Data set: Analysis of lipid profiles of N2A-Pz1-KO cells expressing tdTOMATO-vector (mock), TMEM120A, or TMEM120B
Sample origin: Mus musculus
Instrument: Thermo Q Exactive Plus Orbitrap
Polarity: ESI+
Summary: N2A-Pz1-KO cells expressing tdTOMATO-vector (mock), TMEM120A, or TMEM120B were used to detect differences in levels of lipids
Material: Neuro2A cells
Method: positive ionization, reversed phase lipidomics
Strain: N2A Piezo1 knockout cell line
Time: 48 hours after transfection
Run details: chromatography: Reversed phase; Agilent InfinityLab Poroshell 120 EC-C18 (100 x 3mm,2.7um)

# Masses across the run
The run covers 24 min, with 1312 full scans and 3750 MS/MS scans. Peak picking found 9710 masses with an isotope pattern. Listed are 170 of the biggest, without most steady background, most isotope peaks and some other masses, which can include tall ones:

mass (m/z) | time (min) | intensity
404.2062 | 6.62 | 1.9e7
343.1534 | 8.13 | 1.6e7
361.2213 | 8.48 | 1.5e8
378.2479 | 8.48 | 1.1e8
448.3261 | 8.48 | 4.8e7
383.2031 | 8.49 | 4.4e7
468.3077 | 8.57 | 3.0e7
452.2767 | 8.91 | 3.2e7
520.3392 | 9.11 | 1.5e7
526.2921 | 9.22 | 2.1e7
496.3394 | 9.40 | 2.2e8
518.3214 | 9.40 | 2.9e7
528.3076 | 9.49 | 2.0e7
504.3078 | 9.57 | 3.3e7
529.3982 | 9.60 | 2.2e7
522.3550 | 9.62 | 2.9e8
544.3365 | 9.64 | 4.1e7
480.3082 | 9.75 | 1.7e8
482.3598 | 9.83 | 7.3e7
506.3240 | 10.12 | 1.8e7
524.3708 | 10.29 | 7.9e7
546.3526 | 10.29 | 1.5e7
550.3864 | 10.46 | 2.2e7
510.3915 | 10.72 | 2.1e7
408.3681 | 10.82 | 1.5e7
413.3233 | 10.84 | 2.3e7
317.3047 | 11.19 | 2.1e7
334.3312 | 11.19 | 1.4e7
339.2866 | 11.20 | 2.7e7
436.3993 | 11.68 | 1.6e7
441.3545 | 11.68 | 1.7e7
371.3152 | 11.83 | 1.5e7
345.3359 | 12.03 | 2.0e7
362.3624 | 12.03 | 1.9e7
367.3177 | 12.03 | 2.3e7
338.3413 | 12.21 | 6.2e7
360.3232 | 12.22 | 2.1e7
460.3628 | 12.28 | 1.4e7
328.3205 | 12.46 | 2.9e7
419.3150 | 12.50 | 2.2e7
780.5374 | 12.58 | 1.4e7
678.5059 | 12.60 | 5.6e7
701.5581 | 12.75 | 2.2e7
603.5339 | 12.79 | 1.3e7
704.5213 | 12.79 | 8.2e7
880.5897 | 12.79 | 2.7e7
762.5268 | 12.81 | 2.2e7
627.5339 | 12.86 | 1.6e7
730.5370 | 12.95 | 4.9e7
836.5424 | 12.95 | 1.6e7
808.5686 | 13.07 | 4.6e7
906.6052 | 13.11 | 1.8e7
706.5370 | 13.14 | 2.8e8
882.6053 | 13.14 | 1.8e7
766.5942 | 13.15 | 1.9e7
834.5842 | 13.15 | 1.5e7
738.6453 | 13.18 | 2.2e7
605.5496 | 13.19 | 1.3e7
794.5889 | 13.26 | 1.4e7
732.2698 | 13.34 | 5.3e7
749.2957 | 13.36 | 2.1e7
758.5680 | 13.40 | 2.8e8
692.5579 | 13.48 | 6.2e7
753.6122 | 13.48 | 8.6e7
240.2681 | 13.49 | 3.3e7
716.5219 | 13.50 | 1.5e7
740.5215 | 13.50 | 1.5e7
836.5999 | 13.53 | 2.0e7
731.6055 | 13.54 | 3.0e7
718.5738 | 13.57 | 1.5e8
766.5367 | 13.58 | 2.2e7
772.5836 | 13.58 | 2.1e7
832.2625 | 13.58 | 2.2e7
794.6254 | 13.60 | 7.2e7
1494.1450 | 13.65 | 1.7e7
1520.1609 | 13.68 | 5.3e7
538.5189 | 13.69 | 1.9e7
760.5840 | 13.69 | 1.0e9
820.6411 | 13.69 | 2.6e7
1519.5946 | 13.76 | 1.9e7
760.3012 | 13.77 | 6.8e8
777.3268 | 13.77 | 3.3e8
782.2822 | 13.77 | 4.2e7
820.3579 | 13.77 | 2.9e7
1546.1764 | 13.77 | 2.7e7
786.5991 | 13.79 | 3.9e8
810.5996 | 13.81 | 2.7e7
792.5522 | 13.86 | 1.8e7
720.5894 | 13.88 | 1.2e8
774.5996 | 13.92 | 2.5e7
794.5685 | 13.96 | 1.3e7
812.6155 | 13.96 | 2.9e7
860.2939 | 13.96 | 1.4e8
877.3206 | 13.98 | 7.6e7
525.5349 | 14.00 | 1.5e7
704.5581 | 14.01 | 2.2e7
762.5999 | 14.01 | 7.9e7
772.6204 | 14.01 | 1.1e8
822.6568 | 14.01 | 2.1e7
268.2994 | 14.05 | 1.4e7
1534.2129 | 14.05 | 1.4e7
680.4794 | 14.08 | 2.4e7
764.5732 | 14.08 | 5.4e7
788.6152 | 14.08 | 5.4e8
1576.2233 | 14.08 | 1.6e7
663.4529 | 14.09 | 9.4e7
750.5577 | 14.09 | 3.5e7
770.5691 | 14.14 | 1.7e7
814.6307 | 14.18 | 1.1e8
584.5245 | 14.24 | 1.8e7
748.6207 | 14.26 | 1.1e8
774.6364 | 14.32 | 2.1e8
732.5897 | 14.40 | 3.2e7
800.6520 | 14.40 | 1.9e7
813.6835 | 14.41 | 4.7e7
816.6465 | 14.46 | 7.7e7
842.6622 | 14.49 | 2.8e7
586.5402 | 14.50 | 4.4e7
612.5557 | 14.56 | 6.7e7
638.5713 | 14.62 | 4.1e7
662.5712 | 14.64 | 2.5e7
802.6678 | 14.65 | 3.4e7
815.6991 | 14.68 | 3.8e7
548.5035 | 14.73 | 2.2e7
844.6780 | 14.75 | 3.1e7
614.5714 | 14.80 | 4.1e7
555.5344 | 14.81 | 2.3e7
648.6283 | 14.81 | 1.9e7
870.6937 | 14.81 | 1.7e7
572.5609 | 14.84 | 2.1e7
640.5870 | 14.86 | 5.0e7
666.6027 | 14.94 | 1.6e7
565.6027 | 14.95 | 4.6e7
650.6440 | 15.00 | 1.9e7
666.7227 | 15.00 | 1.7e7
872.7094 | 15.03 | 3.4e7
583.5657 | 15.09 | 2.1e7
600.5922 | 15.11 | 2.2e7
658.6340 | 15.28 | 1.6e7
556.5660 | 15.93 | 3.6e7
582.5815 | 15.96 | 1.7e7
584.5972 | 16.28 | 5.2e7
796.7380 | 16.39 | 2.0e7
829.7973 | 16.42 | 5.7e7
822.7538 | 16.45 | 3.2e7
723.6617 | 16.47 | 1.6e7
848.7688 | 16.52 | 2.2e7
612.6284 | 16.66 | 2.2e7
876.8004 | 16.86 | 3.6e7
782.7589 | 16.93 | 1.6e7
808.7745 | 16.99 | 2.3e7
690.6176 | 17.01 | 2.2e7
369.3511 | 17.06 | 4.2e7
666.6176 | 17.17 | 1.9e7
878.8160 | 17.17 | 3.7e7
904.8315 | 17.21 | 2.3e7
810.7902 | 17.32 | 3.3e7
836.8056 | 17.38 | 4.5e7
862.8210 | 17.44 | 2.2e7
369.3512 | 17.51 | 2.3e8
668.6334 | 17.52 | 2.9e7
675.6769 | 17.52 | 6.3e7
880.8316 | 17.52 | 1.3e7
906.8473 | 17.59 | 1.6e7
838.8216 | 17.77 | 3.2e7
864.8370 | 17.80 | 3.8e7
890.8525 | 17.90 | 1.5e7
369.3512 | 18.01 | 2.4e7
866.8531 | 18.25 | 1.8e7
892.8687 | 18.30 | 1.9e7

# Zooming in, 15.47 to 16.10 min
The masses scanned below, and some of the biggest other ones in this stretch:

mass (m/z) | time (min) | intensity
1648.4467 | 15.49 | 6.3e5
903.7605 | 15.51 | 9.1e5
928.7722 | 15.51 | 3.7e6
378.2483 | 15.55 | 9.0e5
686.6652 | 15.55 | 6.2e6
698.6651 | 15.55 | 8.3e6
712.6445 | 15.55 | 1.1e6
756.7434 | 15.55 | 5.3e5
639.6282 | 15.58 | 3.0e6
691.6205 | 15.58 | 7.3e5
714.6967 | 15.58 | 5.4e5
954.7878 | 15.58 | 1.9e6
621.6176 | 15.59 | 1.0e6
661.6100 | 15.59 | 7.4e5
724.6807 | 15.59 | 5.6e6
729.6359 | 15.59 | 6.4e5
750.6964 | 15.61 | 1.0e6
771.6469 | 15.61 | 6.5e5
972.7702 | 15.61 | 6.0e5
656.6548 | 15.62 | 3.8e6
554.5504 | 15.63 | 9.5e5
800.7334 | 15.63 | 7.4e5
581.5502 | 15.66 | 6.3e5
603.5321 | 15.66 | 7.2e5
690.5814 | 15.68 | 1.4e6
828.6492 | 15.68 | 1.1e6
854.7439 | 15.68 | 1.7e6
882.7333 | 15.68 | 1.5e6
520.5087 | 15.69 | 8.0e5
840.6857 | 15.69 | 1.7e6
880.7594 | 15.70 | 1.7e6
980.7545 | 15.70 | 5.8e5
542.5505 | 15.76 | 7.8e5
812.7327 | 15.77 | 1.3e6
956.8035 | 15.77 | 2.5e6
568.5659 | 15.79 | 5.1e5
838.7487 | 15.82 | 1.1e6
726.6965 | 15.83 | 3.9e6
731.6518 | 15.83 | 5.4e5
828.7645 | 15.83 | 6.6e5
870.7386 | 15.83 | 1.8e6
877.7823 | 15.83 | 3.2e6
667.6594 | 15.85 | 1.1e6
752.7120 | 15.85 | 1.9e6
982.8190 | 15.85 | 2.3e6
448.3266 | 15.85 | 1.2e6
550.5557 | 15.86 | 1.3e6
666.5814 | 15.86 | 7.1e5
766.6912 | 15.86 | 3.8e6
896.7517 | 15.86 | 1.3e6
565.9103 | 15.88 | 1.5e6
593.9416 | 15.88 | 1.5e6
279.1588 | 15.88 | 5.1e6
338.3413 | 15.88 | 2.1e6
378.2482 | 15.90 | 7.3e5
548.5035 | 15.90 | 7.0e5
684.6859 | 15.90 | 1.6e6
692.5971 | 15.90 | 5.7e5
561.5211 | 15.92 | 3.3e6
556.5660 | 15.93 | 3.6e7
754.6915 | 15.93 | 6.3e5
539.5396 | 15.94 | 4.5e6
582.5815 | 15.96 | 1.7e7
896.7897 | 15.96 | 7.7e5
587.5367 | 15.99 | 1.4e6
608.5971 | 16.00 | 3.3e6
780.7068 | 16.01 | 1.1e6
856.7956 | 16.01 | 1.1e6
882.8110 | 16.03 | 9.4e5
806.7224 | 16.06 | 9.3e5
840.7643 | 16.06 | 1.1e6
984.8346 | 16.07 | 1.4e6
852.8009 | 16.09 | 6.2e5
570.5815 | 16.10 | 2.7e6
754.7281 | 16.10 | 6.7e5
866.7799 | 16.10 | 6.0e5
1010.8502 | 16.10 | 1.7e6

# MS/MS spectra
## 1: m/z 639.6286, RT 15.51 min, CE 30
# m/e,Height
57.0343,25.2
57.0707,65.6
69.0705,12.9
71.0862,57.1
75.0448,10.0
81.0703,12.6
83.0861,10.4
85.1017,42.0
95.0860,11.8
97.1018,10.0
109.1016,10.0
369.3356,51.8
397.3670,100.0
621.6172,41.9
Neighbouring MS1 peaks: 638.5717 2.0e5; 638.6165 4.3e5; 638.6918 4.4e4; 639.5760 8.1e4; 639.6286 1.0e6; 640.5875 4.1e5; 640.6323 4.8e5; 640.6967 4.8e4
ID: Ion formula C41H83O4+; adduct and structure open. Likely class: Glycerolipids.

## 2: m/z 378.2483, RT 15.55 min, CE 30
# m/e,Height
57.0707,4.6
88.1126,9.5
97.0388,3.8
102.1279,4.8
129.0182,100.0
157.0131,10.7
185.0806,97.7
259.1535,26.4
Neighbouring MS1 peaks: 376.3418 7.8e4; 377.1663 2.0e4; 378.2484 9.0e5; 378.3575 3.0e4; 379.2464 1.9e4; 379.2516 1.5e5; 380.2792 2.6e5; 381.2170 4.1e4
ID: Peaks explained: 185.0806 C9H13O4+, 129.0182 C5H5O4+. [M+NH4]+ of C18H32O7; probably Tributyl citrate, CCCCOC(=O)CC(O)(CC(=O)OCCCC)C(=O)OCCCC or a near isomer. Likely class: Carboxylic acids and derivatives.
Candidates for C18H32O7 [M+NH4]+, with the chance of each:
- Tributyl citrate, CCCCOC(=O)CC(O)(CC(=O)OCCCC)C(=O)OCCCC 39%
- tris(2-methylpropyl) 2-hydroxypropane-1,2,3-tricarboxylate, CC(C)COC(=O)CC(O)(CC(=O)OCC(C)C)C(=O)OCC(C)C 4%
- not listed 57%

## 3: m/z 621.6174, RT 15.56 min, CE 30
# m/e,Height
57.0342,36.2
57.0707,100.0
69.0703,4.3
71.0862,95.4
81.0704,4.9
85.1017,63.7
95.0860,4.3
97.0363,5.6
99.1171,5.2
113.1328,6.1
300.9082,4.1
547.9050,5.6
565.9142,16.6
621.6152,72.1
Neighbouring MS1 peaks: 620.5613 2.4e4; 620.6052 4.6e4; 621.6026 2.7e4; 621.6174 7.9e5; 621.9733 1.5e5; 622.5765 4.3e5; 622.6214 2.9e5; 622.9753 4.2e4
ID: Elutes with scan 1, and the two masses fit one molecule, C41H82O4, as [M+H]+ there and [M+H-H2O]+ here. Without that clue: Small ions: 113.1328 C8H17+, 99.1171 C7H15+, 85.1017 C6H13+, 71.0862 C5H11+. Formula: undetermined. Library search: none.

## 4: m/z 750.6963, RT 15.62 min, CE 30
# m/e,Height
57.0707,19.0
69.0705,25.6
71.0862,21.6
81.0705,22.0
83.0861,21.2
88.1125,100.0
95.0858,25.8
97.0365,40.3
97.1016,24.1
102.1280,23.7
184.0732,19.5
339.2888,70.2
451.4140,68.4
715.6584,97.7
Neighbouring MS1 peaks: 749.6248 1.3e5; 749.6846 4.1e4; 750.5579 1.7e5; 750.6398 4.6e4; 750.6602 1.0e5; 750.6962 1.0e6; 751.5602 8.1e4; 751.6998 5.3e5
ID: Fragments: 97.1016 C7H13+, 95.0858 C7H11+, 81.0705 C6H9+, 69.0705 C5H9+. Ion formula C47H92NO5+; adduct and structure open. Likely class: Glycerolipids.

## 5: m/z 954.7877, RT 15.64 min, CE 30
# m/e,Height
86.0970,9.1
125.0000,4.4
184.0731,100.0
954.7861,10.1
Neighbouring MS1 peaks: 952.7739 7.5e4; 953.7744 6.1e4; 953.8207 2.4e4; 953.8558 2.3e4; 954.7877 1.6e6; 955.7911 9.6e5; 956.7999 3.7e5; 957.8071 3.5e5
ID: [M+H]+ of PC 48:2, C56H108NO8P.

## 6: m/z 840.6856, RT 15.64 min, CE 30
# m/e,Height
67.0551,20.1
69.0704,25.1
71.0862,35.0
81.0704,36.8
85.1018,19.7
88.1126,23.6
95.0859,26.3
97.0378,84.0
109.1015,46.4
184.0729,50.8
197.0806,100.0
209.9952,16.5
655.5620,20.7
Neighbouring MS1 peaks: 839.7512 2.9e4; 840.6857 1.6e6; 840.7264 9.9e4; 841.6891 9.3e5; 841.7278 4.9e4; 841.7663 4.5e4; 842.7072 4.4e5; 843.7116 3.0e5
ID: Peaks explained: 197.0806 C10H13O4+, 184.0729 C5H15NO4P+, 109.1015 C8H13+, 81.0704 C6H9+. The ion is best explained as C49H95NO7P+.

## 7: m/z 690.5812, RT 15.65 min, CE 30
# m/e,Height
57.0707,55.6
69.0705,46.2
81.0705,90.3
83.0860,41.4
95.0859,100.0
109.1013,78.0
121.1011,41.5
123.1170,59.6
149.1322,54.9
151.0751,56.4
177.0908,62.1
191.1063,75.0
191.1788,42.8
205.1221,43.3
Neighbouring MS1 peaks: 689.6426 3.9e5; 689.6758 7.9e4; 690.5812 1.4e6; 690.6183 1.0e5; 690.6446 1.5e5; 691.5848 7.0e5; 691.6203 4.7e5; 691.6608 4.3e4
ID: Small ions: 123.1170 C9H15+, 121.1011 C9H13+, 109.1013 C8H13+, 95.0859 C7H11+, 81.0705 C6H9+. Formula: undetermined. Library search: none.

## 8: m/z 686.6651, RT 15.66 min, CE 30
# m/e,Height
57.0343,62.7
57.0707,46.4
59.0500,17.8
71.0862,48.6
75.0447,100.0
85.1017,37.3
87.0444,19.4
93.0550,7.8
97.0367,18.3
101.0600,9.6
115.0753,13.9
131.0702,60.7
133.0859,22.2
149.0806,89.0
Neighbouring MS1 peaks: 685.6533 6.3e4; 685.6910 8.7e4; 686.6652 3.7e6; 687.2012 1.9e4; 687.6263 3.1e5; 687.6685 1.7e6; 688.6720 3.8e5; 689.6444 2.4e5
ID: Small ions: 133.0859 C6H13O3+, 131.0702 C6H11O3+, 87.0444 C4H7O2+, 85.1017 C6H13+, 75.0447 C3H7O2+. Often a marker: 133.0859 (polyethylene glycol unit); isomers are possible. Formula: undetermined. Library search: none.

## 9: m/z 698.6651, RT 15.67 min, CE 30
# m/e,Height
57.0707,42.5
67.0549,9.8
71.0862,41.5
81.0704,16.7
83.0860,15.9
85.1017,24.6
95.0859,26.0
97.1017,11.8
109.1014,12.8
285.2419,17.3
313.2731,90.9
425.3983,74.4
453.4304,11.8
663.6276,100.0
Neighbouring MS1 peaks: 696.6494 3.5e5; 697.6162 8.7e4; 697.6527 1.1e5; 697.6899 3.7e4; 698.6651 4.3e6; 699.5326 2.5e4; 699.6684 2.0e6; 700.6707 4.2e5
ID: Peaks explained: 95.0859 C7H11+, 71.0862 C5H11+, 57.0707 C4H9+. diacylglycerol; DG 16:0_24:0; C43H84O5; [M+NH4]+.

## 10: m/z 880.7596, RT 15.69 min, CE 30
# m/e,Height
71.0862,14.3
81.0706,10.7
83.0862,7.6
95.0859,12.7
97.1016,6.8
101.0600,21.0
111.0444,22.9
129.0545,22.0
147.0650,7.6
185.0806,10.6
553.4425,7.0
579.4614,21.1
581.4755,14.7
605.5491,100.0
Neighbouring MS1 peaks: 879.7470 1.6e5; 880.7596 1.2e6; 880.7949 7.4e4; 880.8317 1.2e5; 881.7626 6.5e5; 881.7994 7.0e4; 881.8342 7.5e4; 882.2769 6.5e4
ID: Small ions: 129.0545 C6H9O3+, 111.0444 C6H7O2+, 101.0600 C5H9O2+, 95.0859 C7H11+, 71.0862 C5H11+. Formula: undetermined. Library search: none.

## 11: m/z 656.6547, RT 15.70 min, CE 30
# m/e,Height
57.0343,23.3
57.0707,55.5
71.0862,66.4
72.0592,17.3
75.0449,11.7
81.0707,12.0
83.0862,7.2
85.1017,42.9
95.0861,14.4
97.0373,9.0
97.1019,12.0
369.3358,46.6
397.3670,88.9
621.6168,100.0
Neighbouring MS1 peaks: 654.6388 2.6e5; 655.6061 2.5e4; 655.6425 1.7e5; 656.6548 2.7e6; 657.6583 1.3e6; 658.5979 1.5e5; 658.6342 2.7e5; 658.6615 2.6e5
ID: Appears at about the same time as scan 1, and together they fit one molecule, C41H82O4, as [M+H]+ there and [M+NH4]+ here. So this ion is probably C41H86NO4+.

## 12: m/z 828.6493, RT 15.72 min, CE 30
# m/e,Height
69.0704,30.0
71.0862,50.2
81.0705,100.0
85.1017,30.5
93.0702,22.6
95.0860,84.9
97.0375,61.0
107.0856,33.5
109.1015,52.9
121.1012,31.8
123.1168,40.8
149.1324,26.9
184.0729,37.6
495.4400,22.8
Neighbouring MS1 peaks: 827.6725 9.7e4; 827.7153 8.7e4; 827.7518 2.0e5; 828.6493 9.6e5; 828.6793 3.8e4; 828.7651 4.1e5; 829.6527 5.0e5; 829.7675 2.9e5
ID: Small ions: 123.1168 C9H15+, 109.1015 C8H13+, 95.0860 C7H11+, 81.0705 C6H9+, 71.0862 C5H11+. Formula: undetermined. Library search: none.

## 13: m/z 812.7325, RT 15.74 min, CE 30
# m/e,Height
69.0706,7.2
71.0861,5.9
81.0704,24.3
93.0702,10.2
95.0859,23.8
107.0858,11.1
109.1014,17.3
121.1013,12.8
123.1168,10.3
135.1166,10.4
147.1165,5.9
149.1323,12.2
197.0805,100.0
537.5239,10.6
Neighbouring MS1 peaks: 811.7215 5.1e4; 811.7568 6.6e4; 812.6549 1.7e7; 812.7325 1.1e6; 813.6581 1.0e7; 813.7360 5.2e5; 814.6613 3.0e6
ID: Small ions: 121.1013 C9H13+, 109.1014 C8H13+, 107.0858 C8H11+, 95.0859 C7H11+, 81.0704 C6H9+. Formula: undetermined. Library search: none. The spectrum may be mixed.

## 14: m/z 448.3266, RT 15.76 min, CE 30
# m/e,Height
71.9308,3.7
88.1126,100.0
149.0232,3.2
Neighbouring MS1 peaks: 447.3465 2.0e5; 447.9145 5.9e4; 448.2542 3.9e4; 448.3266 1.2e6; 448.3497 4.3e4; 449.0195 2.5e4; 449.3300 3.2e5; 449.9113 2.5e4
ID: Small ions: 88.1126 C5H14N+. Candidate ion formulas, none certain: C23H46NO7+, score 0.85. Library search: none.

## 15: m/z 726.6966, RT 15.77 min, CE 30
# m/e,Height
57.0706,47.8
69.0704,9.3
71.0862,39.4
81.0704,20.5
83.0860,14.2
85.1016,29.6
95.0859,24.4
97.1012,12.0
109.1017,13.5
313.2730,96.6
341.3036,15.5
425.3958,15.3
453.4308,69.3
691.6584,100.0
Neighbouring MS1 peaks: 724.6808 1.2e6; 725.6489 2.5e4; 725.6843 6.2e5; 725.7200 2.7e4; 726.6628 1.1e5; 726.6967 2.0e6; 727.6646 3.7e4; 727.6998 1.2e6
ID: Fragments are those of a diacylglycerol. Mass fits DG 16:0_26:0, C45H88O5, as [M+NH4]+.

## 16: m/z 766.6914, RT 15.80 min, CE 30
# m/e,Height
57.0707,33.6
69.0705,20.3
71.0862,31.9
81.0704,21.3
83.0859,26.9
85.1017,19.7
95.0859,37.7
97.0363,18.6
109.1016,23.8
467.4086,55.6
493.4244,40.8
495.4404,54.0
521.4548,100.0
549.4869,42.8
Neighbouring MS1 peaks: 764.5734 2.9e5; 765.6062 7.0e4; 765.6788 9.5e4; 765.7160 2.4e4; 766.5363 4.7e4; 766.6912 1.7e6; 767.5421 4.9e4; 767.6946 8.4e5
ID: Peaks explained: 95.0859 C7H11+, 83.0859 C6H11+, 71.0862 C5H11+, 57.0707 C4H9+. Ion formula C47H92NO6+; adduct and structure open.

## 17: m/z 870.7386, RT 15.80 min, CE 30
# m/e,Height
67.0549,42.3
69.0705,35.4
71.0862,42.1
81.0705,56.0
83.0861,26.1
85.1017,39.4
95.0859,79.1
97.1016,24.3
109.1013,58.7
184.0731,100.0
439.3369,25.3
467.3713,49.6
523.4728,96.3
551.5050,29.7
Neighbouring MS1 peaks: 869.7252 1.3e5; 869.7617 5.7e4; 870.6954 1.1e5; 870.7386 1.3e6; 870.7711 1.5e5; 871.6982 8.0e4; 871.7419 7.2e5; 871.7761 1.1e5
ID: Small ions: 109.1013 C8H13+, 95.0859 C7H11+, 85.1017 C6H13+, 81.0705 C6H9+, 71.0862 C5H11+. Formula: undetermined. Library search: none.

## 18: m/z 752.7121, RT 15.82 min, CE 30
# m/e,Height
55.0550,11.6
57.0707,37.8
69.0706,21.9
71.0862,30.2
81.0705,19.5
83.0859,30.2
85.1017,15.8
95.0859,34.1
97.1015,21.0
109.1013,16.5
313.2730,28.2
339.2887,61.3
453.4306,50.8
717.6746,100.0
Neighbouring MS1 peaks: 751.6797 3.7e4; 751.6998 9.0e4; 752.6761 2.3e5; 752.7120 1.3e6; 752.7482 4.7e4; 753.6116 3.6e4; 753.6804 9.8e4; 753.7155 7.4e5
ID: Peaks explained: 453.4306 C29H57O3+, 95.0859 C7H11+, 83.0859 C6H11+, 71.0862 C5H11+, 69.0706 C5H9+, 57.0707 C4H9+. Fragments are those of a diacylglycerol. Mass fits DG 18:1_26:0, C47H90O5, as [M+NH4]+.

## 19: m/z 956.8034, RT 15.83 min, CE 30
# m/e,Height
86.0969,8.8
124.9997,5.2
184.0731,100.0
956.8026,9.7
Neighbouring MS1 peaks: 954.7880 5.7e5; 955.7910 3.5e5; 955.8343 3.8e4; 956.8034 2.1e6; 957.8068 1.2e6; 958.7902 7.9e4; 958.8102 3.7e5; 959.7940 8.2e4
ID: Peaks explained: 184.0731 C5H15NO4P+, 124.9997 C2H6O4P+, 86.0969 C5H12N+. A weak lead: PC 48:1, C56H110NO8P, [M+H]+.

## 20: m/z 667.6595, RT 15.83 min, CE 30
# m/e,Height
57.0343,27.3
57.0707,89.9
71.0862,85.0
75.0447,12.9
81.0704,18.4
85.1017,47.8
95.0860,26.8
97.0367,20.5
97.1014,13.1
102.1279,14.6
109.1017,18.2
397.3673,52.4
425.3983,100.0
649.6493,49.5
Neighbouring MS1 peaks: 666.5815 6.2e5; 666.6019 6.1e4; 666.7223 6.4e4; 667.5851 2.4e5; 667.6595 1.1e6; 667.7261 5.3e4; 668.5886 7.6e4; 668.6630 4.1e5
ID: Fragments: 71.0862 C5H11+, 57.0707 C4H9+. Ion formula C43H87O4+; adduct and structure open.

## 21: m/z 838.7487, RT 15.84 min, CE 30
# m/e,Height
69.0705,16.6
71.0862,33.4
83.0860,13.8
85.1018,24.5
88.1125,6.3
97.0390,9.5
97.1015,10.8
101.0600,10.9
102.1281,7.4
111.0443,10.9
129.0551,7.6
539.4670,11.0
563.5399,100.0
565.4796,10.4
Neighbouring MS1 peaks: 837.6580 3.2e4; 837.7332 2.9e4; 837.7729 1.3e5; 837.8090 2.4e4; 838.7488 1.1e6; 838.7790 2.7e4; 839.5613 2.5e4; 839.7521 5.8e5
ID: Small ions: 111.0443 C6H7O2+, 101.0600 C5H9O2+, 85.1018 C6H13+, 83.0860 C6H11+, 69.0705 C5H9+. Formula: undetermined. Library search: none.

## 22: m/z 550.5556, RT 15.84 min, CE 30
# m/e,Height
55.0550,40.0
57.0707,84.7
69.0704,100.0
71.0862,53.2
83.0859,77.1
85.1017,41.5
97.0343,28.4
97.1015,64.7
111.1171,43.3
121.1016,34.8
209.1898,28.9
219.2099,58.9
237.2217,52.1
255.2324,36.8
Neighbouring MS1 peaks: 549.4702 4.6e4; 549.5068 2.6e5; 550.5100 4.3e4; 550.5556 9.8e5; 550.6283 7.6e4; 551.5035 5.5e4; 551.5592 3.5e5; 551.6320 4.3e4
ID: Peaks explained: 83.0859 C6H11+, 69.0704 C5H9+, 57.0707 C4H9+. Ion formula probably C36H72NO2+.

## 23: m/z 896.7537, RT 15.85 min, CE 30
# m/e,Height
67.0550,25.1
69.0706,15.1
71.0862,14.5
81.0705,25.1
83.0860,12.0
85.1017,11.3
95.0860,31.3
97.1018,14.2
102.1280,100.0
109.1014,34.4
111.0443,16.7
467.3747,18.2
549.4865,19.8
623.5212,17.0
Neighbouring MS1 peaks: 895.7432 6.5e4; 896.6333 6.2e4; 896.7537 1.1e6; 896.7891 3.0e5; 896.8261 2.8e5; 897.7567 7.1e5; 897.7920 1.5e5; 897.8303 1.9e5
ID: Small ions: 111.0443 C6H7O2+, 109.1014 C8H13+, 102.1280 C6H16N+, 95.0860 C7H11+, 81.0705 C6H9+. Formula: undetermined. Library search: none.

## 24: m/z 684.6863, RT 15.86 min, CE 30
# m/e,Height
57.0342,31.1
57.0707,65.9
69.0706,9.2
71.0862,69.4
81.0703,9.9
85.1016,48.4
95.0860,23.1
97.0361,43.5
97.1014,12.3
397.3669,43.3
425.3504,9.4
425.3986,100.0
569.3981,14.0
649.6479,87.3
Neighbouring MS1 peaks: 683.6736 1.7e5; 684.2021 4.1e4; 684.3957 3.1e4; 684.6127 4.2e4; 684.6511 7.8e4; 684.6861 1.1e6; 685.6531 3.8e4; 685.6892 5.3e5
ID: Assigned product ions: 97.1014 C7H13+, 95.0860 C7H11+, 85.1016 C6H13+, 71.0862 C5H11+, 57.0707 C4H9+, 57.0342 C3H5O+. Ion formula C43H90NO4+; adduct and structure open.

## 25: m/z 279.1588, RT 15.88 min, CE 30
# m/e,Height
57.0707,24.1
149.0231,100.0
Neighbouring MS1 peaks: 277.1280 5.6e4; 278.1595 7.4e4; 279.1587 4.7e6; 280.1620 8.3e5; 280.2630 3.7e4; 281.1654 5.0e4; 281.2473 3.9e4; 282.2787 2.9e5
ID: C16H23O4+; most likely C16H22O4 as [M+H]+. No structure assigned.

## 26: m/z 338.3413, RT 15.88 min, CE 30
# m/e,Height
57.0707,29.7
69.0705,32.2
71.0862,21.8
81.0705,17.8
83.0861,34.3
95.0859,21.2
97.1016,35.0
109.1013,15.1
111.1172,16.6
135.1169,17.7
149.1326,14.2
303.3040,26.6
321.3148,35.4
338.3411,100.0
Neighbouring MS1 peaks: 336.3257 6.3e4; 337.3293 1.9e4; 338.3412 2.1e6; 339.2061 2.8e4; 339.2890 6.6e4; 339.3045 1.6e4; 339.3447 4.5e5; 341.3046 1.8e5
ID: Losses from the precursor: NH3 to 321.3148. Assigned ions: 97.1016 C7H13+, 83.0861 C6H11+, 69.0705 C5H9+, 57.0707 C4H9+. Ion formula C22H44NO+; adduct and structure open.

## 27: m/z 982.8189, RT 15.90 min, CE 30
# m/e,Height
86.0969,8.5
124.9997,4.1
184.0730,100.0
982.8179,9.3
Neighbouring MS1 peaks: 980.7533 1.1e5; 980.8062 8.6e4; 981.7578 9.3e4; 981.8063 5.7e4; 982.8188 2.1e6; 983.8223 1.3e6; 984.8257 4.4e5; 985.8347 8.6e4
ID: Assigned product ions: 184.0730 C5H15NO4P+, 86.0969 C5H12N+. [M+H]+ of PC 50:2, C58H112NO8P.

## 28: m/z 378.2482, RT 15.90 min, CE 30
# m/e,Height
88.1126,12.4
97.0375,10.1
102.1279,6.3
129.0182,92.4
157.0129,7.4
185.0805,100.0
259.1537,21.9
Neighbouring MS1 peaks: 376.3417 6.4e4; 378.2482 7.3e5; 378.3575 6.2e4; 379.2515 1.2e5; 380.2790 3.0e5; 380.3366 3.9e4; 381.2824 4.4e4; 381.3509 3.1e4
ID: [M+NH4]+ of C18H32O7; probably Tributyl citrate, CCCCOC(=O)CC(O)(CC(=O)OCCCC)C(=O)OCCCC or a near isomer. Likely class: Carboxylic acids and derivatives.
Candidates for C18H32O7 [M+NH4]+, with the chance of each:
- Tributyl citrate, CCCCOC(=O)CC(O)(CC(=O)OCCCC)C(=O)OCCCC 39%
- tris(2-methylpropyl) 2-hydroxypropane-1,2,3-tricarboxylate, CC(C)COC(=O)CC(O)(CC(=O)OCC(C)C)C(=O)OCC(C)C 4%
- not listed 57%

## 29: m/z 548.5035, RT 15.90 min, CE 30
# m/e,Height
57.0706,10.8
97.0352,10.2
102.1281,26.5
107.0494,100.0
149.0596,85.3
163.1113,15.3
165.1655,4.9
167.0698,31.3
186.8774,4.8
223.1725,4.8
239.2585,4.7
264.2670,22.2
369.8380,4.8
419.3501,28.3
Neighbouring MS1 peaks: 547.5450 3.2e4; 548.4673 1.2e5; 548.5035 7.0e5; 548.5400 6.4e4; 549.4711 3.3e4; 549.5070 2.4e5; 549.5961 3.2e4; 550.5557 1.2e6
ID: Ion formula C35H66NO3+; adduct and structure open. A better scan would help confirm this.

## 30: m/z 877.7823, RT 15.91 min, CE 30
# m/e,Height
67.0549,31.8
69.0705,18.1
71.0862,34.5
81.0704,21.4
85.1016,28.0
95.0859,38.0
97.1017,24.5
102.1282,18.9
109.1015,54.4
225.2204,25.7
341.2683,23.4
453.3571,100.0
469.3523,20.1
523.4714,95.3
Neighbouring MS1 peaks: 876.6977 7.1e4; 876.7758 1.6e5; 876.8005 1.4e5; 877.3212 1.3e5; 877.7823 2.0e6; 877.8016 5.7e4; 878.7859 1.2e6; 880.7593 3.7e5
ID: Small ions: 109.1015 C8H13+, 97.1017 C7H13+, 95.0859 C7H11+, 85.1016 C6H13+, 81.0704 C6H9+. Formula: undetermined. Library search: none.

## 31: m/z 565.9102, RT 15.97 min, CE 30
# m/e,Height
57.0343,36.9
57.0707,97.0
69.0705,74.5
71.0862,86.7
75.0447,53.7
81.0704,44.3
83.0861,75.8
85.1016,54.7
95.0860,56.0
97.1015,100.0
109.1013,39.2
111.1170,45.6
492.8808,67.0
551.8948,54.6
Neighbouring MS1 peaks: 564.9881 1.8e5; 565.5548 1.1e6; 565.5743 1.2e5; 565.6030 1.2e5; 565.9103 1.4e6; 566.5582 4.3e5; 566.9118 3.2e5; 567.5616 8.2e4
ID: Likely inorganic or metal-containing ion. A better scan would help confirm this.

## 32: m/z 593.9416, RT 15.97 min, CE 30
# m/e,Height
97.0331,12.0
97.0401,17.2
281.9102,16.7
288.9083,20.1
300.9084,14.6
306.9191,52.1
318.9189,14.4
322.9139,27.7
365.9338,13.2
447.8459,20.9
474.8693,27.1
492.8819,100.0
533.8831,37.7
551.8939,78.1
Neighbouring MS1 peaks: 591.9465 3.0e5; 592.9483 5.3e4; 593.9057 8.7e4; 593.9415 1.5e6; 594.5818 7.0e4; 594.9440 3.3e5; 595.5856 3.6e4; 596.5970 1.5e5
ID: Likely inorganic or metal-containing ion.

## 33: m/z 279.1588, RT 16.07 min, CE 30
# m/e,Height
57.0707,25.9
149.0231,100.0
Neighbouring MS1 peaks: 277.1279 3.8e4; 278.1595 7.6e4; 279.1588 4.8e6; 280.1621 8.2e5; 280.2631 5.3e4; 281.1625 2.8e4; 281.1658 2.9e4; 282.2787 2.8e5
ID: Fragments: 149.0231 C8H5O3+, 57.0707 C4H9+. C16H23O4+; most likely C16H22O4 as [M+H]+. No structure assigned. Likely class: Benzene and substituted derivatives.

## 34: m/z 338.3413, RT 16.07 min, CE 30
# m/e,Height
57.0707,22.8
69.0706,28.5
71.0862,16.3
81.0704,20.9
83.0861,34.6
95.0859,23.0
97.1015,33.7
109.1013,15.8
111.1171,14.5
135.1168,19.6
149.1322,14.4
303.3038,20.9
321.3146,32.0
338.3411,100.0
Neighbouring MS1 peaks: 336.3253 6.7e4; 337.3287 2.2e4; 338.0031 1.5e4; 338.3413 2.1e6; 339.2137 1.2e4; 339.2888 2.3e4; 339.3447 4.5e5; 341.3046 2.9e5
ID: Peaks explained: 97.1015 C7H13+, 95.0859 C7H11+, 83.0861 C6H11+, 69.0706 C5H9+. C22H44NO+; most likely C22H43NO as [M+H]+. No structure assigned. Likely class: Fatty Acyls.

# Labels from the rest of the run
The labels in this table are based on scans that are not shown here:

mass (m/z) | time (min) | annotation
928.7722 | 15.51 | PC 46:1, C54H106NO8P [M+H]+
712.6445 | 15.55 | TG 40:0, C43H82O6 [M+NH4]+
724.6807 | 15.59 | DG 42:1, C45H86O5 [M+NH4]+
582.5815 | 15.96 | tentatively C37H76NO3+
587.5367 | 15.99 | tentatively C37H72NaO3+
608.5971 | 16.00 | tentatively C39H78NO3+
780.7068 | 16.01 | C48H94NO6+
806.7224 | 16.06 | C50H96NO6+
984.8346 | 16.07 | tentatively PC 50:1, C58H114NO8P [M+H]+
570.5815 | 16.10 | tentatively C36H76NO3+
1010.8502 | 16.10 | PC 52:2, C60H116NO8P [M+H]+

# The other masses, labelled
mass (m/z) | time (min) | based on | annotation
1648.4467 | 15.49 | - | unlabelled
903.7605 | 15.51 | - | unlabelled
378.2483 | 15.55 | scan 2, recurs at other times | likely Tributyl citrate or an isomer, C18H32O7 [M+NH4]+, usually a lab contaminant (perhaps background, or a peak's tail)
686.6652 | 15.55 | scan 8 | unlabelled
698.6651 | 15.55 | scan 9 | DG 16:0_24:0, C43H84O5 [M+NH4]+
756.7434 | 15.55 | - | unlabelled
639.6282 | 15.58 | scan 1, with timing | probably [M+H]+ of the molecule that gives 656.6548 (C41H82O4)
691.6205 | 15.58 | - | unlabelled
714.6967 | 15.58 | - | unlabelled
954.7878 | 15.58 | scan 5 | PC 48:2, C56H108NO8P [M+H]+
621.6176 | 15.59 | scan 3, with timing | probably [M+H-H2O]+ of the molecule that gives 656.6548 (C41H82O4)
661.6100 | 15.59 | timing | probably [M+Na]+ of the molecule that gives 656.6548 (C41H82O4)
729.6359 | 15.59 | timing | probably [M+Na]+ of the molecule that gives 724.6807 (DG 42:1)
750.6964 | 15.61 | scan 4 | C47H92NO5+
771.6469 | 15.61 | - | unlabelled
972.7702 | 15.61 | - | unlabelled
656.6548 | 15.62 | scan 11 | probably C41H86NO4+, which with 639.6282, 661.6100 and 621.6176 fits [M+NH4]+ of C41H82O4
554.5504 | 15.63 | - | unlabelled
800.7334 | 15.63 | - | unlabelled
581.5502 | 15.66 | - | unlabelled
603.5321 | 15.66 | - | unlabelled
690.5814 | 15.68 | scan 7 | unlabelled
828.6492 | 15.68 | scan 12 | unlabelled
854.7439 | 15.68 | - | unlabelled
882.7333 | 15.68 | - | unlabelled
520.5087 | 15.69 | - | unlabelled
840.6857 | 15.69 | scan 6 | C49H95NO7P+
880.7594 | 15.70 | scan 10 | unlabelled
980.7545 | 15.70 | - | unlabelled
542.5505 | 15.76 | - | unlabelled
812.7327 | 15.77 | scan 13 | unlabelled
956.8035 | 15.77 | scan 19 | tentatively PC 48:1, C56H110NO8P [M+H]+
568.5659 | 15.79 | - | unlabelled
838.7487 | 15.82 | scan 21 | unlabelled
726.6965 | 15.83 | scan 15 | DG 16:0_26:0, C45H88O5 [M+NH4]+
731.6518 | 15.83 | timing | probably [M+Na]+ of the molecule that gives 726.6965 (DG 16:0_26:0)
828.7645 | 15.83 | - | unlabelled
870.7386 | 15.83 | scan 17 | unlabelled
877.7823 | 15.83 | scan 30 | unlabelled
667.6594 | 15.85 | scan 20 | C43H87O4+
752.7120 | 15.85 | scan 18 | DG 18:1_26:0, C47H90O5 [M+NH4]+
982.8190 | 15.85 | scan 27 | PC 50:2, C58H112NO8P [M+H]+
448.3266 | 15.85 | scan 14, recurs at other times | unlabelled (perhaps background, or a peak's tail)
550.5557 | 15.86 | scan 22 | tentatively C36H72NO2+
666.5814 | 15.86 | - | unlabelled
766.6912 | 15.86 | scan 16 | probably C47H92NO6+
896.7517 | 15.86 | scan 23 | unlabelled
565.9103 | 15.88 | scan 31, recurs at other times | probably an inorganic or metal-containing ion (perhaps background, or a peak's tail)
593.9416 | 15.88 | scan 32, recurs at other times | probably an inorganic or metal-containing ion (perhaps background, or a peak's tail)
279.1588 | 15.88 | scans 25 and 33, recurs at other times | probably C16H22O4 [M+H]+ (perhaps background, or a peak's tail)
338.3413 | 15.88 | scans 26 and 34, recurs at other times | probably C22H43NO [M+H]+ (perhaps background, or a peak's tail)
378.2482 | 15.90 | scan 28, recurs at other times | likely Tributyl citrate or an isomer, C18H32O7 [M+NH4]+, usually a lab contaminant (perhaps background, or a peak's tail)
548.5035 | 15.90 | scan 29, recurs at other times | probably C35H66NO3+ (perhaps background, or a peak's tail)
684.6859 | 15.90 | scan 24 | probably C43H90NO4+
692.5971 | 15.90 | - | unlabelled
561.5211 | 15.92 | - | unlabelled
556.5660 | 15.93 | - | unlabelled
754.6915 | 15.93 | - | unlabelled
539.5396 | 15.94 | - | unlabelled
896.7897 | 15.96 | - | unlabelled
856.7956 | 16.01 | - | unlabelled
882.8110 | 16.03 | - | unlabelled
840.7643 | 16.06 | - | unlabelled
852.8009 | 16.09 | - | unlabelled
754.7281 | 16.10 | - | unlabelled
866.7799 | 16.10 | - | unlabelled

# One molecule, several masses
- At 15.59 min, 2 masses probably come from one molecule, DG 42:1 (C45H86O5): 724.6807 [M+NH4]+ and 729.6359 [M+Na]+.
- At 15.62 min, 4 masses probably come from one molecule, C41H82O4: 656.6548 [M+NH4]+, 639.6282 [M+H]+, 661.6100 [M+Na]+ and 621.6176 [M+H-H2O]+.
- At 15.83 min, 2 masses probably come from one molecule, DG 16:0_26:0 (C45H88O5): 726.6965 [M+NH4]+ and 731.6518 [M+Na]+.